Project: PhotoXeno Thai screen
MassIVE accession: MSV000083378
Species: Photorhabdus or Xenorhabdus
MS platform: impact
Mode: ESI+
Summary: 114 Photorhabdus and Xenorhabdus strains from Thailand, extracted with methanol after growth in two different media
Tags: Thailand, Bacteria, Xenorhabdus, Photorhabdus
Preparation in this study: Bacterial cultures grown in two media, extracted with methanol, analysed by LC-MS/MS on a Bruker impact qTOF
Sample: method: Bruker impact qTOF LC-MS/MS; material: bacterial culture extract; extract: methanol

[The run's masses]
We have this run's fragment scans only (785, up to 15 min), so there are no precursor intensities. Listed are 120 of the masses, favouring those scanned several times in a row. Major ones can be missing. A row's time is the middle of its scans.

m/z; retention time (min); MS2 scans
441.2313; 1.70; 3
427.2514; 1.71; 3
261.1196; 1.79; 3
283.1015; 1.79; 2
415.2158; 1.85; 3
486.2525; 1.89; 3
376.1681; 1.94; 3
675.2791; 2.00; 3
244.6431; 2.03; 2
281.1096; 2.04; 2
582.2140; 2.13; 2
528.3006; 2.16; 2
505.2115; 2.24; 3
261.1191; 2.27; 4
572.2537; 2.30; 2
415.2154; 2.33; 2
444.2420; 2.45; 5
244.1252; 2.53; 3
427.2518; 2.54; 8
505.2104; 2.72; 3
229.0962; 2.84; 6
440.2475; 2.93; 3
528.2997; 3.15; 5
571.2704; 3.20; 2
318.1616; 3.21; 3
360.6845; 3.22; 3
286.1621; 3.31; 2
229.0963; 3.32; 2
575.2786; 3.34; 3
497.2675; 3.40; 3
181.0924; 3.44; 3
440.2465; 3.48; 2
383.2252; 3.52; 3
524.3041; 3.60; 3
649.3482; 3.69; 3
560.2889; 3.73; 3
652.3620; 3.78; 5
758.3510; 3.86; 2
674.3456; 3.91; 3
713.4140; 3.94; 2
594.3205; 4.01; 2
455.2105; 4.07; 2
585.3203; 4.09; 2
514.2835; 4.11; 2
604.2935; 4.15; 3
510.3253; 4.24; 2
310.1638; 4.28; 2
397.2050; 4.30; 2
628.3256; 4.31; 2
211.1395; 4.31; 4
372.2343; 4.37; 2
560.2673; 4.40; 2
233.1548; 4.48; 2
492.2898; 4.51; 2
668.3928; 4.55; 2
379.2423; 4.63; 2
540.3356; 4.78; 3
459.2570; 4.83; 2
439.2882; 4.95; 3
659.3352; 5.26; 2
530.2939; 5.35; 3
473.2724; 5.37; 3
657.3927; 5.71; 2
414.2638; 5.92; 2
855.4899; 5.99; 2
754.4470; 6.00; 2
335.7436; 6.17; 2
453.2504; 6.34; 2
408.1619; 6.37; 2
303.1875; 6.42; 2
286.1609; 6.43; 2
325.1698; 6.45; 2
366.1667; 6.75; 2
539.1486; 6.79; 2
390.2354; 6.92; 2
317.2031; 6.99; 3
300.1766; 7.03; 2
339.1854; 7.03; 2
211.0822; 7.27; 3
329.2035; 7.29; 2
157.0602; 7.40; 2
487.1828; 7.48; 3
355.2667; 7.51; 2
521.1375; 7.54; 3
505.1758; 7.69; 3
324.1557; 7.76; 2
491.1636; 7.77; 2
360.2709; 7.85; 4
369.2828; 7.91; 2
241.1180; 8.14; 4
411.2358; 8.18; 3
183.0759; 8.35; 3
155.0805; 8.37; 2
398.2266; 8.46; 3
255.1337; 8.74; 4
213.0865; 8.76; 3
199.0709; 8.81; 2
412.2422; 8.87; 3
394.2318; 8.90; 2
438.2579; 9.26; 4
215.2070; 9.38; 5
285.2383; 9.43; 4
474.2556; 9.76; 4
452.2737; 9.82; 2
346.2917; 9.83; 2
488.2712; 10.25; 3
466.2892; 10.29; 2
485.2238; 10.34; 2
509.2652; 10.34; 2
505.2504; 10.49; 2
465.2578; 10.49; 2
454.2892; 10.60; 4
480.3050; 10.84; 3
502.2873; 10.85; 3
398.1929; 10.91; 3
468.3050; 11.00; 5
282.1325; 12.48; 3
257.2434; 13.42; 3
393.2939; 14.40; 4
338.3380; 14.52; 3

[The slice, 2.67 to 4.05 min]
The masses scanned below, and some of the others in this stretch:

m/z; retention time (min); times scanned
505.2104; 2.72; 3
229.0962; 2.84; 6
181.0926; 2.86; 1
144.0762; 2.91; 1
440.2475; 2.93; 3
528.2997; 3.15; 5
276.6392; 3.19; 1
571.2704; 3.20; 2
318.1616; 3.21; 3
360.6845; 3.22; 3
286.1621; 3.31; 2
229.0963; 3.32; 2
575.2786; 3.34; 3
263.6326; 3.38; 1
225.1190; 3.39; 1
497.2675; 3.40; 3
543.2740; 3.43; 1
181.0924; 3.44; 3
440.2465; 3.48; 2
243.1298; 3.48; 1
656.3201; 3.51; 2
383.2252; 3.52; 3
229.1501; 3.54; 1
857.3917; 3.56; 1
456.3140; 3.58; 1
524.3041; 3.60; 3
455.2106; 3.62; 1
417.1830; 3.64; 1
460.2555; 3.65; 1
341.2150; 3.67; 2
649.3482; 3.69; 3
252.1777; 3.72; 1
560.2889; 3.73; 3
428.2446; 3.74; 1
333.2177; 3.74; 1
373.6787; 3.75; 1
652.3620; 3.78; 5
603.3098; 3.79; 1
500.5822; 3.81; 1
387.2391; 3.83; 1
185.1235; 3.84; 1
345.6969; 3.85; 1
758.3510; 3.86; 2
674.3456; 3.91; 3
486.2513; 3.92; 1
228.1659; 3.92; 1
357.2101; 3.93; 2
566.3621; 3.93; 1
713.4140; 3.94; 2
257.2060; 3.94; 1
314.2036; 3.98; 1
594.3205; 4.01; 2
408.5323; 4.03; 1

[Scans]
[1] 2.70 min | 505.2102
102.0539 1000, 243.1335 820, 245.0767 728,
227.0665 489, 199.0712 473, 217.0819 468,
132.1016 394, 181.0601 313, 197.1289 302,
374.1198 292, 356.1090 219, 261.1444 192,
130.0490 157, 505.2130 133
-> Best ion formula, uncertain: C20H33N4O11+.
Peak formulas, by exact mass:
m/z 102.0539 C4H8NO2+
m/z 130.0490 C5H8NO3+
m/z 132.1016 C6H14NO2+
m/z 181.0601 C8H9N2O3+
m/z 197.1289 C10H17N2O2+
m/z 199.0712 C8H11N2O4+
m/z 217.0819 C8H13N2O5+
m/z 243.1335 C11H19N2O4+
m/z 505.2130 precursor

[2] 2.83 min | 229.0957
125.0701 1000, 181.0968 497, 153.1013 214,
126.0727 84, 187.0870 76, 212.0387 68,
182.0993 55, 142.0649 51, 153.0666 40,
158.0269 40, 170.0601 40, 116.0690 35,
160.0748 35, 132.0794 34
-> Tentatively cyclo(methionylpropyl), CSCCC1NC(=O)C2CCCN2C1=O or a related isomer (C10H16N2O2S, [M+H]+).
Peak formulas, by exact mass:
m/z 125.0701 C6H9N2O+
m/z 142.0649 C10H8N+
m/z 153.1013 C8H13N2O+
m/z 181.0968 C9H13N2O2+
m/z 187.0870 C8H15N2OS+

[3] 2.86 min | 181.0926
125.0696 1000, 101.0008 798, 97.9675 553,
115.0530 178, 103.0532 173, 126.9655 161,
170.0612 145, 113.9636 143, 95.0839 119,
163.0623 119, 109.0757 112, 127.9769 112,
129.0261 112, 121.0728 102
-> Losses from the precursor: C2H4O2 to 121.0728. Formula: undetermined. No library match.

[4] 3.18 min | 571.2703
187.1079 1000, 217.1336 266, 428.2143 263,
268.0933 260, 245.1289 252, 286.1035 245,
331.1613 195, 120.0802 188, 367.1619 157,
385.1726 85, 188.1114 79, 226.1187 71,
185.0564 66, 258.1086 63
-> Ion C24H39N6O10+, likely [M+H]+ of C24H38N6O10; structure open. This scan alone may not settle the call.
Peak formulas, by exact mass:
m/z 187.1079 C8H15N2O3+
m/z 217.1336 C13H17N2O+

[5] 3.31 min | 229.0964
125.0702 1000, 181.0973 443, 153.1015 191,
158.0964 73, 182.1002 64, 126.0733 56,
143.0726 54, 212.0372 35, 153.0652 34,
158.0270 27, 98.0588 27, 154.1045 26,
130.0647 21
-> Tentatively cyclo(methionylpropyl), CSCCC1NC(=O)C2CCCN2C1=O or a related isomer (C10H16N2O2S, [M+H]+).
Peak formulas, by exact mass:
m/z 125.0702 C6H9N2O+
m/z 153.1015 C8H13N2O+
m/z 181.0973 C9H13N2O2+

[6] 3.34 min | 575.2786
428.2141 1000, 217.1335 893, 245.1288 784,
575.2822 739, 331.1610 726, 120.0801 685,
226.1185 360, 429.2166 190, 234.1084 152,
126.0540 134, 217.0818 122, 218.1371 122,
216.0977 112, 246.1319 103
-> Likely NC(=O)CCC(NC(=O)C1CCCN1C(=O)C1CCCN1C(=O)C(N)Cc1ccccc1)C(=O)NC(CO)C(=O)O or a close isomer (C27H38N6O8, [M+H]+).
Peak formulas, by exact mass:
m/z 126.0540 C6H8NO2+
m/z 216.0977 C8H14N3O4+
m/z 217.1335 C13H17N2O+
m/z 226.1185 C10H16N3O3+
m/z 575.2822 precursor

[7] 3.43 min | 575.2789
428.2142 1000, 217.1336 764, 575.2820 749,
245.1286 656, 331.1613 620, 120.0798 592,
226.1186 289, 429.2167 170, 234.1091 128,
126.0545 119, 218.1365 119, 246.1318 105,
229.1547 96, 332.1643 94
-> Likely NC(=O)CCC(NC(=O)C1CCCN1C(=O)C1CCCN1C(=O)C(N)Cc1ccccc1)C(=O)NC(CO)C(=O)O or a close isomer (C27H38N6O8, [M+H]+). Likely class: Polypeptides.
Peak formulas, by exact mass:
m/z 126.0545 C6H8NO2+
m/z 217.1336 C13H17N2O+
m/z 575.2820 precursor

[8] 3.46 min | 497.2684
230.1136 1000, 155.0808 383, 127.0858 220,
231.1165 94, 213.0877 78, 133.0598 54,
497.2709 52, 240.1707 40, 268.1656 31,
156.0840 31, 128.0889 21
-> Tentatively CCC(C)C(NC(=O)C1CCCN1C(=O)CN)C(=O)N1CCCC1C(=O)NC(CC(N)=O)C(=O)O or a related isomer (C22H36N6O7, [M+H]+). Likely class: Polypeptides.
Peak formulas, by exact mass:
m/z 127.0858 C6H11N2O+
m/z 133.0598 C4H9N2O3+
m/z 155.0808 C7H11N2O2+
m/z 497.2709 precursor

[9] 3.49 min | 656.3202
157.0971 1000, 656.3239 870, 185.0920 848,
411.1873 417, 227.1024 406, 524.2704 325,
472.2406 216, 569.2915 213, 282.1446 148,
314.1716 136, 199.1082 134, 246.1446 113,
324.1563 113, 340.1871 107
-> Tentatively CCC(C)C(NC(=O)C(CCC(=O)O)NC(=O)C1CCCN1C(=O)C1CCCN1C(=O)C(N)CO)C(=O)NC(CC(N)=O)C(=O)O or a related isomer (C28H45N7O11, [M+H]+). Likely class: Polypeptides.
Peak formulas, by exact mass:
m/z 157.0971 C7H13N2O2+
m/z 185.0920 C8H13N2O3+
m/z 199.1082 C9H15N2O3+
m/z 569.2915 C25H41N6O9+
m/z 656.3239 precursor
Candidates for C28H45N7O11 [M+H]+, with the chance of each:
28% CCC(C)C(NC(=O)C(CCC(=O)O)NC(=O)C1CCCN1C(=O)C1CCCN1C(=O)C(N)CO)C(=O)NC(CC(N)=O)C(=O)O
72% other

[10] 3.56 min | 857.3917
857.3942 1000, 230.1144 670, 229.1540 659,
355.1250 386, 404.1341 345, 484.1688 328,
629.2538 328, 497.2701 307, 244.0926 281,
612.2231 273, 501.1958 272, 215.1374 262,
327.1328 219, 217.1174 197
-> Formula: undetermined. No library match.

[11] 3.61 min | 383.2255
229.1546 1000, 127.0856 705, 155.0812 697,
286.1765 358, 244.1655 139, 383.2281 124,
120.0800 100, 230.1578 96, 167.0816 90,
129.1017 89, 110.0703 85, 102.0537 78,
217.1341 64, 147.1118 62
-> Ion C18H31N4O5+, likely [M+H]+ of C18H30N4O5; structure open. Likely class: Polypeptides.
Peak formulas, by exact mass:
m/z 102.0537 C4H8NO2+
m/z 110.0703 C5H8N3+
m/z 127.0856 C6H11N2O+
m/z 129.1017 C6H13N2O+
m/z 147.1118 C6H15N2O2+
m/z 155.0812 C7H11N2O2+
m/z 167.0816 C8H11N2O2+
m/z 217.1341 C13H17N2O+
m/z 286.1765 C13H24N3O4+
m/z 383.2281 precursor
Candidates for C18H30N4O5 [M+H]+, with the chance of each:
9% CCC(C)C(NC(=O)C1CCCN1C(=O)CNC(=O)C1CCCN1)C(=O)O (in silico)
5% CC(C)CC(NC(=O)C1CCCN1C(=O)CNC(=O)C1CCCN1)C(=O)O (in silico)
86% other

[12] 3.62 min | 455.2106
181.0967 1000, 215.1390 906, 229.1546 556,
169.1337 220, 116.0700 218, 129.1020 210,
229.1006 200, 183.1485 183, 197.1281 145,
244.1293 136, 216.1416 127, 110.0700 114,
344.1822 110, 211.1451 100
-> Ion C20H31N4O8+, likely [M+H]+ of C20H30N4O8; structure open.
Peak formulas, by exact mass:
m/z 110.0700 C5H8N3+
m/z 116.0700 C5H10NO2+
m/z 129.1020 C6H13N2O+
m/z 169.1337 C9H17N2O+
m/z 181.0967 C9H13N2O2+
m/z 183.1485 C10H19N2O+
m/z 197.1281 C10H17N2O2+
m/z 215.1390 C10H19N2O3+
m/z 229.1546 C11H21N2O3+
Candidates for C20H30N4O8 [M+H]+, with the chance of each:
16% CC(C)C(NC(=O)C1CCCN1C(=O)C(CCC(=O)O)NC(=O)C1CCC(=O)N1)C(=O)O (in silico)
84% other

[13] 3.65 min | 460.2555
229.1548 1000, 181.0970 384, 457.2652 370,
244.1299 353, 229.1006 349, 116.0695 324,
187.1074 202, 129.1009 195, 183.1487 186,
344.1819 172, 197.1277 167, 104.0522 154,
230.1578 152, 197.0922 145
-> By mass alone: 116.0695 C5H10NO2+. Formula: undetermined. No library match.

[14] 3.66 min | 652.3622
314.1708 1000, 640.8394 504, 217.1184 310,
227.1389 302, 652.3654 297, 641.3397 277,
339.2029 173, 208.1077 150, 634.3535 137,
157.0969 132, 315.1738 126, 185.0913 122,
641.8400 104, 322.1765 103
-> Best ion formula, uncertain: C30H50N7O9+.
Peak formulas, by exact mass:
m/z 157.0969 C7H13N2O2+
m/z 185.0913 C8H13N2O3+
m/z 208.1077 C10H14N3O2+
m/z 227.1389 C11H19N2O3+
m/z 634.3535 C30H48N7O8+
m/z 652.3654 precursor

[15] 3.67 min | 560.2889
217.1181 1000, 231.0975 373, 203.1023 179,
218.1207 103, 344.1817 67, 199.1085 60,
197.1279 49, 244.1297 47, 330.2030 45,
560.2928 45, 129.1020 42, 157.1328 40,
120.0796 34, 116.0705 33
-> Ion C24H42N5O10+, likely [M+H]+ of C24H41N5O10; structure open.
Peak formulas, by exact mass:
m/z 129.1020 C6H13N2O+
m/z 157.1328 C8H17N2O+
m/z 197.1279 C10H17N2O2+
m/z 203.1023 C8H15N2O4+
m/z 217.1181 C9H17N2O4+
m/z 344.1817 C15H26N3O6+
m/z 560.2928 precursor
Candidates for C24H41N5O10 [M+H]+, with the chance of each:
12% CCC(C)C(NC(=O)C(CCC(=O)O)NC(=O)C(N)C(C)O)C(=O)N1CCCC1C(=O)NC(C(=O)O)C(C)O (in silico)
7% CC(C)CC(NC(=O)C(CCC(=O)O)NC(=O)C(N)C(C)O)C(=O)N1CCCC1C(=O)NC(C(=O)O)C(C)O (in silico)
81% other

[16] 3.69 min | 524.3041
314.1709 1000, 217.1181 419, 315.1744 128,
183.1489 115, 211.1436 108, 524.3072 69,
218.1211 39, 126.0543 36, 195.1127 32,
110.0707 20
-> Ion C25H42N5O7+, likely [M+H]+ of C25H41N5O7; structure open. Likely class: Polypeptides.
Peak formulas, by exact mass:
m/z 183.1489 C10H19N2O+
m/z 211.1436 C11H19N2O2+
m/z 217.1181 C9H17N2O4+
m/z 524.3072 precursor
Candidates for C25H41N5O7 [M+H]+, with the chance of each:
16% CCC(C)C(NC(=O)C1CCCN1)C(=O)N1CCCC1C(=O)N1CCCC1C(=O)NC(C(=O)O)C(C)O (in silico)
8% CC(C)CC(NC(=O)C1CCCN1)C(=O)N1CCCC1C(=O)N1CCCC1C(=O)NC(C(=O)O)C(C)O (in silico)
76% other

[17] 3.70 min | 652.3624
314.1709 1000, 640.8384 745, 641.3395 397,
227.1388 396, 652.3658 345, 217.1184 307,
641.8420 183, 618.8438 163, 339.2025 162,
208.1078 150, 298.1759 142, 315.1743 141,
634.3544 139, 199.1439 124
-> Best ion formula, uncertain: C30H50N7O9+.
Peak formulas, by exact mass:
m/z 199.1439 C10H19N2O2+
m/z 208.1078 C10H14N3O2+
m/z 227.1388 C11H19N2O3+
m/z 634.3544 C30H48N7O8+
m/z 652.3658 precursor

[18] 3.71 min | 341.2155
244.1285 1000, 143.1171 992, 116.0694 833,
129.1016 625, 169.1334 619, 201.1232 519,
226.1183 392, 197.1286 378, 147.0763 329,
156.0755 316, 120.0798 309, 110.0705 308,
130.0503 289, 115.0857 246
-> Ion C16H29N4O4+, likely [M+H]+ of C16H28N4O4; structure open. This scan alone may not settle the call.
Peak formulas, by exact mass:
m/z 110.0705 C5H8N3+
m/z 115.0857 C5H11N2O+
m/z 116.0694 C5H10NO2+
m/z 129.1016 C6H13N2O+
m/z 130.0503 C5H8NO3+
m/z 143.1171 C7H15N2O+
m/z 147.0763 C5H11N2O3+
m/z 156.0755 C6H10N3O2+
m/z 169.1334 C9H17N2O+
m/z 197.1286 C10H17N2O2+
m/z 201.1232 C9H17N2O3+
m/z 226.1183 C10H16N3O3+
m/z 244.1285 C10H18N3O4+
Candidates for C16H28N4O4 [M+H]+, with the chance of each:
36% Pro-Lys-Pro, NCCCCC(NC(=O)C1CCCN1)C(=O)N1CCCC1C(=O)O
4% prolylprolyllysine, NCCCCC(NC(=O)C1CCCN1C(=O)C1CCCN1)C(=O)O
60% other

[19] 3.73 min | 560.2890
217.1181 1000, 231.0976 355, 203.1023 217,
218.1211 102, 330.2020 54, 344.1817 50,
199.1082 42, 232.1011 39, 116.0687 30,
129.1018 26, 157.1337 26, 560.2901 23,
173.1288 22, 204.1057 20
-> Ion C24H42N5O10+, likely [M+H]+ of C24H41N5O10; structure open. Likely class: Polypeptides.
Peak formulas, by exact mass:
m/z 199.1082 C9H15N2O3+
m/z 203.1023 C8H15N2O4+
m/z 217.1181 C9H17N2O4+
m/z 344.1817 C15H26N3O6+
m/z 560.2901 precursor
Candidates for C24H41N5O10 [M+H]+, with the chance of each:
12% CCC(C)C(NC(=O)C(CCC(=O)O)NC(=O)C(N)C(C)O)C(=O)N1CCCC1C(=O)NC(C(=O)O)C(C)O (in silico)
7% CC(C)CC(NC(=O)C(CCC(=O)O)NC(=O)C(N)C(C)O)C(=O)N1CCCC1C(=O)NC(C(=O)O)C(C)O (in silico)
81% other

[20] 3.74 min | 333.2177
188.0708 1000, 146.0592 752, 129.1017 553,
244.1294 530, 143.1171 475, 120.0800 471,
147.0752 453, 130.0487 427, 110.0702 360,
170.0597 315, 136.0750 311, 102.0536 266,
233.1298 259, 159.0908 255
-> By mass alone: 102.0536 C4H8NO2+. Ranked ion formulas (unconfirmed): C16H33N2O3S+ 0.10. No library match.

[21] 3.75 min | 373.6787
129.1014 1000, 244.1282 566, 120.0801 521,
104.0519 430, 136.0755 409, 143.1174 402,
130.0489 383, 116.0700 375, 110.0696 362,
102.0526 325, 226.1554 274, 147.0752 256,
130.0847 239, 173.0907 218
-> By mass alone: 116.0700 C5H10NO2+, 102.0526 C4H8NO2+. Formula: undetermined. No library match.

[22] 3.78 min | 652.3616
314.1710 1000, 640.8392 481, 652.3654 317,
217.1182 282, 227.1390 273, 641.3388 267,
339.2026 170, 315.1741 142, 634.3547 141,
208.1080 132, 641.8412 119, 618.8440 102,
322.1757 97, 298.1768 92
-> Best ion formula, uncertain: C30H50N7O9+.
Peak formulas, by exact mass:
m/z 208.1080 C10H14N3O2+
m/z 227.1390 C11H19N2O3+
m/z 634.3547 C30H48N7O8+
m/z 652.3654 precursor

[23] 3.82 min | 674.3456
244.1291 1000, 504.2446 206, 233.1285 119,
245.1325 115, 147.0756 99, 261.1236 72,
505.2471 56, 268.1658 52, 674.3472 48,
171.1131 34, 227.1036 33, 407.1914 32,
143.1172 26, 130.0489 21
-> Tentatively CC(N)C(=O)NC(C(=O)N1CCCC1C(=O)NC(Cc1ccc(O)cc1)C(=O)N1CCCC1C(=O)NC(CCC(N)=O)C(=O)O)C(C)C or a related isomer (C32H47N7O9, [M+H]+).
Peak formulas, by exact mass:
m/z 147.0756 C5H11N2O3+
m/z 674.3472 precursor

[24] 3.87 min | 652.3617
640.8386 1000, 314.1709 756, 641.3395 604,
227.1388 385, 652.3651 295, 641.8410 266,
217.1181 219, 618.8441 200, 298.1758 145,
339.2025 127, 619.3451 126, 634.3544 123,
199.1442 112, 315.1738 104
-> Best ion formula, uncertain: C30H50N7O9+.

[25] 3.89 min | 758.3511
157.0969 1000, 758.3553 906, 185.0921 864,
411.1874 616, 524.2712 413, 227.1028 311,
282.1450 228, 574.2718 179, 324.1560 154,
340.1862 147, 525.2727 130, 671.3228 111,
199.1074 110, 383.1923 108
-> Best ion formula, uncertain: C32H52N7O14+.
Peak formulas, by exact mass:
m/z 157.0969 C7H13N2O2+
m/z 185.0921 C8H13N2O3+
m/z 199.1074 C9H15N2O3+
m/z 671.3228 C29H47N6O12+
m/z 758.3553 precursor

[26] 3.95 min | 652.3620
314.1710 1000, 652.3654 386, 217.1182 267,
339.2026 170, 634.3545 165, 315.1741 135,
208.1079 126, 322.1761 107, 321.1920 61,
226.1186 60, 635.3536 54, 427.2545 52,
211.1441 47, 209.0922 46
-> Ion C30H50N7O9+, likely [M+H]+ of C30H49N7O9; structure open. Likely class: Polypeptides.
Peak formulas, by exact mass:
m/z 208.1079 C10H14N3O2+
m/z 209.0922 C10H13N2O3+
m/z 211.1441 C11H19N2O2+
m/z 634.3545 C30H48N7O8+
m/z 652.3654 precursor
Candidates for C30H49N7O9 [M+H]+, with the chance of each:
16% CC(C)CC(NC(=O)C1CCCN1C(=O)C(N)CCC(N)=O)C(=O)N1CCCC1C(=O)N1CCCC1C(=O)NC(C(=O)O)C(C)O (in silico)
84% other

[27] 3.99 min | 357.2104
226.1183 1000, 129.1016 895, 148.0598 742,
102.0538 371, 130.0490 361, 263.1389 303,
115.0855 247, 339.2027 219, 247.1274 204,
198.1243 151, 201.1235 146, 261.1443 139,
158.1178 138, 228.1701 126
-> Ion C16H29N4O5+, likely [M+H]+ of C16H28N4O5; structure open. This scan alone may not settle the call.
Peak formulas, by exact mass:
m/z 102.0538 C4H8NO2+
m/z 115.0855 C5H11N2O+
m/z 129.1016 C6H13N2O+
m/z 130.0490 C5H8NO3+
m/z 148.0598 C5H10NO4+
m/z 158.1178 C8H16NO2+
m/z 201.1235 C9H17N2O3+
m/z 226.1183 C10H16N3O3+
m/z 228.1701 C11H22N3O2+
m/z 247.1274 C10H19N2O5+
m/z 261.1443 C11H21N2O5+
m/z 263.1389 C14H19N2O3+
m/z 339.2027 C16H27N4O4+
Candidates for C16H28N4O5 [M+H]+, with the chance of each:
14% Pro-Gln-Ile, CCC(C)C(NC(=O)C(CCC(N)=O)NC(=O)C1CCCN1)C(=O)O
86% other

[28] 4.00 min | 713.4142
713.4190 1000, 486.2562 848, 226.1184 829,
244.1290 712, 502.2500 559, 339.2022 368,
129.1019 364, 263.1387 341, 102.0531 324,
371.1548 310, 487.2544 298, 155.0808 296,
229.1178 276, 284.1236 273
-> Appears at about the same time as scan 27, and together they fit one molecule, C16H28N4O5, as [M+H]+ there and [2M+H]+ here. Without that clue: By mass alone: 102.0531 C4H8NO2+. Formula: undetermined. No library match.

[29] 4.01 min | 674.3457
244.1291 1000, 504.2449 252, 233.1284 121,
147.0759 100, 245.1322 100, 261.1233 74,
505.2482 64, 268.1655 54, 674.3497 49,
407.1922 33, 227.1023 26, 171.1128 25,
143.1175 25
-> Tentatively CC(N)C(=O)NC(C(=O)N1CCCC1C(=O)NC(Cc1ccc(O)cc1)C(=O)N1CCCC1C(=O)NC(CCC(N)=O)C(=O)O)C(C)C or a related isomer (C32H47N7O9, [M+H]+).
Peak formulas, by exact mass:
m/z 147.0759 C5H11N2O3+
m/z 674.3497 precursor

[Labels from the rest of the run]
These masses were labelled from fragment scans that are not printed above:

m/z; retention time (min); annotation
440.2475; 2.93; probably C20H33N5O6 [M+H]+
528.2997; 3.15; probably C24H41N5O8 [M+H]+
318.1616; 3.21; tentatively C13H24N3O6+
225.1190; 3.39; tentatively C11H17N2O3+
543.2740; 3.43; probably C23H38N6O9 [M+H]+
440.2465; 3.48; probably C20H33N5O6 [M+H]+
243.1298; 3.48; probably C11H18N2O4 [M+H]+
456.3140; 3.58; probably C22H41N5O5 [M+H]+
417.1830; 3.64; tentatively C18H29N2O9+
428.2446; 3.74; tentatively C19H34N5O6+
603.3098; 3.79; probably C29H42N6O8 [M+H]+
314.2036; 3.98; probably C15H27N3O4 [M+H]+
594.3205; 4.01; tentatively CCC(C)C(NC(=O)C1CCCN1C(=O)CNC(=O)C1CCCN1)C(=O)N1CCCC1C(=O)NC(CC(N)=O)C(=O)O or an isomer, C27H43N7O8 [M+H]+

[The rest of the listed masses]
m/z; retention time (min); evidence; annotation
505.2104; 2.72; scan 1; tentatively C20H33N4O11+
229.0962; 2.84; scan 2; tentatively cyclo(methionylpropyl) or an isomer, C10H16N2O2S [M+H]+
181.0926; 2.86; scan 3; no label
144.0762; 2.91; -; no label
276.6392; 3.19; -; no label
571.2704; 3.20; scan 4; probably C24H38N6O10 [M+H]+
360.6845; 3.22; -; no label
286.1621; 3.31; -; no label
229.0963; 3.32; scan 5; tentatively cyclo(methionylpropyl) or an isomer, C10H16N2O2S [M+H]+
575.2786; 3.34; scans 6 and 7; likely NC(=O)CCC(NC(=O)C1CCCN1C(=O)C1CCCN1C(=O)C(N)Cc1ccccc1)C(=O)NC(CO)C(=O)O or an isomer, C27H38N6O8 [M+H]+
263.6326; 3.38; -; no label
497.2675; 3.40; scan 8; tentatively CCC(C)C(NC(=O)C1CCCN1C(=O)CN)C(=O)N1CCCC1C(=O)NC(CC(N)=O)C(=O)O or an isomer, C22H36N6O7 [M+H]+
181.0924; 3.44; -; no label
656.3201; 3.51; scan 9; tentatively CCC(C)C(NC(=O)C(CCC(=O)O)NC(=O)C1CCCN1C(=O)C1CCCN1C(=O)C(N)CO)C(=O)NC(CC(N)=O)C(=O)O or an isomer, C28H45N7O11 [M+H]+
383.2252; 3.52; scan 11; probably C18H30N4O5 [M+H]+
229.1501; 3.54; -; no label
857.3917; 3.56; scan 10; no label
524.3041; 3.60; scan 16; probably C25H41N5O7 [M+H]+
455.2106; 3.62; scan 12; probably C20H30N4O8 [M+H]+
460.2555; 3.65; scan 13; no label
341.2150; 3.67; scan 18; probably C16H28N4O4 [M+H]+
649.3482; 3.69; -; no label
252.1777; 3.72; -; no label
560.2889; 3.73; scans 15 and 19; probably C24H41N5O10 [M+H]+
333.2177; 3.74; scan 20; no label
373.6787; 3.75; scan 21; no label
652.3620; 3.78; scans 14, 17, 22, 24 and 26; probably C30H49N7O9 [M+H]+
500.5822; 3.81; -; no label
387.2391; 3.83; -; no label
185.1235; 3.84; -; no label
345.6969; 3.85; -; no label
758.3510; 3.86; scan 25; tentatively C32H52N7O14+
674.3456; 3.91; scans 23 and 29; tentatively CC(N)C(=O)NC(C(=O)N1CCCC1C(=O)NC(Cc1ccc(O)cc1)C(=O)N1CCCC1C(=O)NC(CCC(N)=O)C(=O)O)C(C)C or an isomer, C32H47N7O9 [M+H]+
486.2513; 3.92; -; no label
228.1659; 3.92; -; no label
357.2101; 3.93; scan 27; probably C16H28N4O5 [M+H]+
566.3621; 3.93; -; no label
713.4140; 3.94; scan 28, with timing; probably [2M+H]+ of the molecule that gives 357.2101 (C16H28N4O5)
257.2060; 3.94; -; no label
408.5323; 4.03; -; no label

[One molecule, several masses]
- At 3.93 min, 2 masses probably come from one molecule, C16H28N4O5: 357.2101 [M+H]+ and 713.4140 [2M+H]+.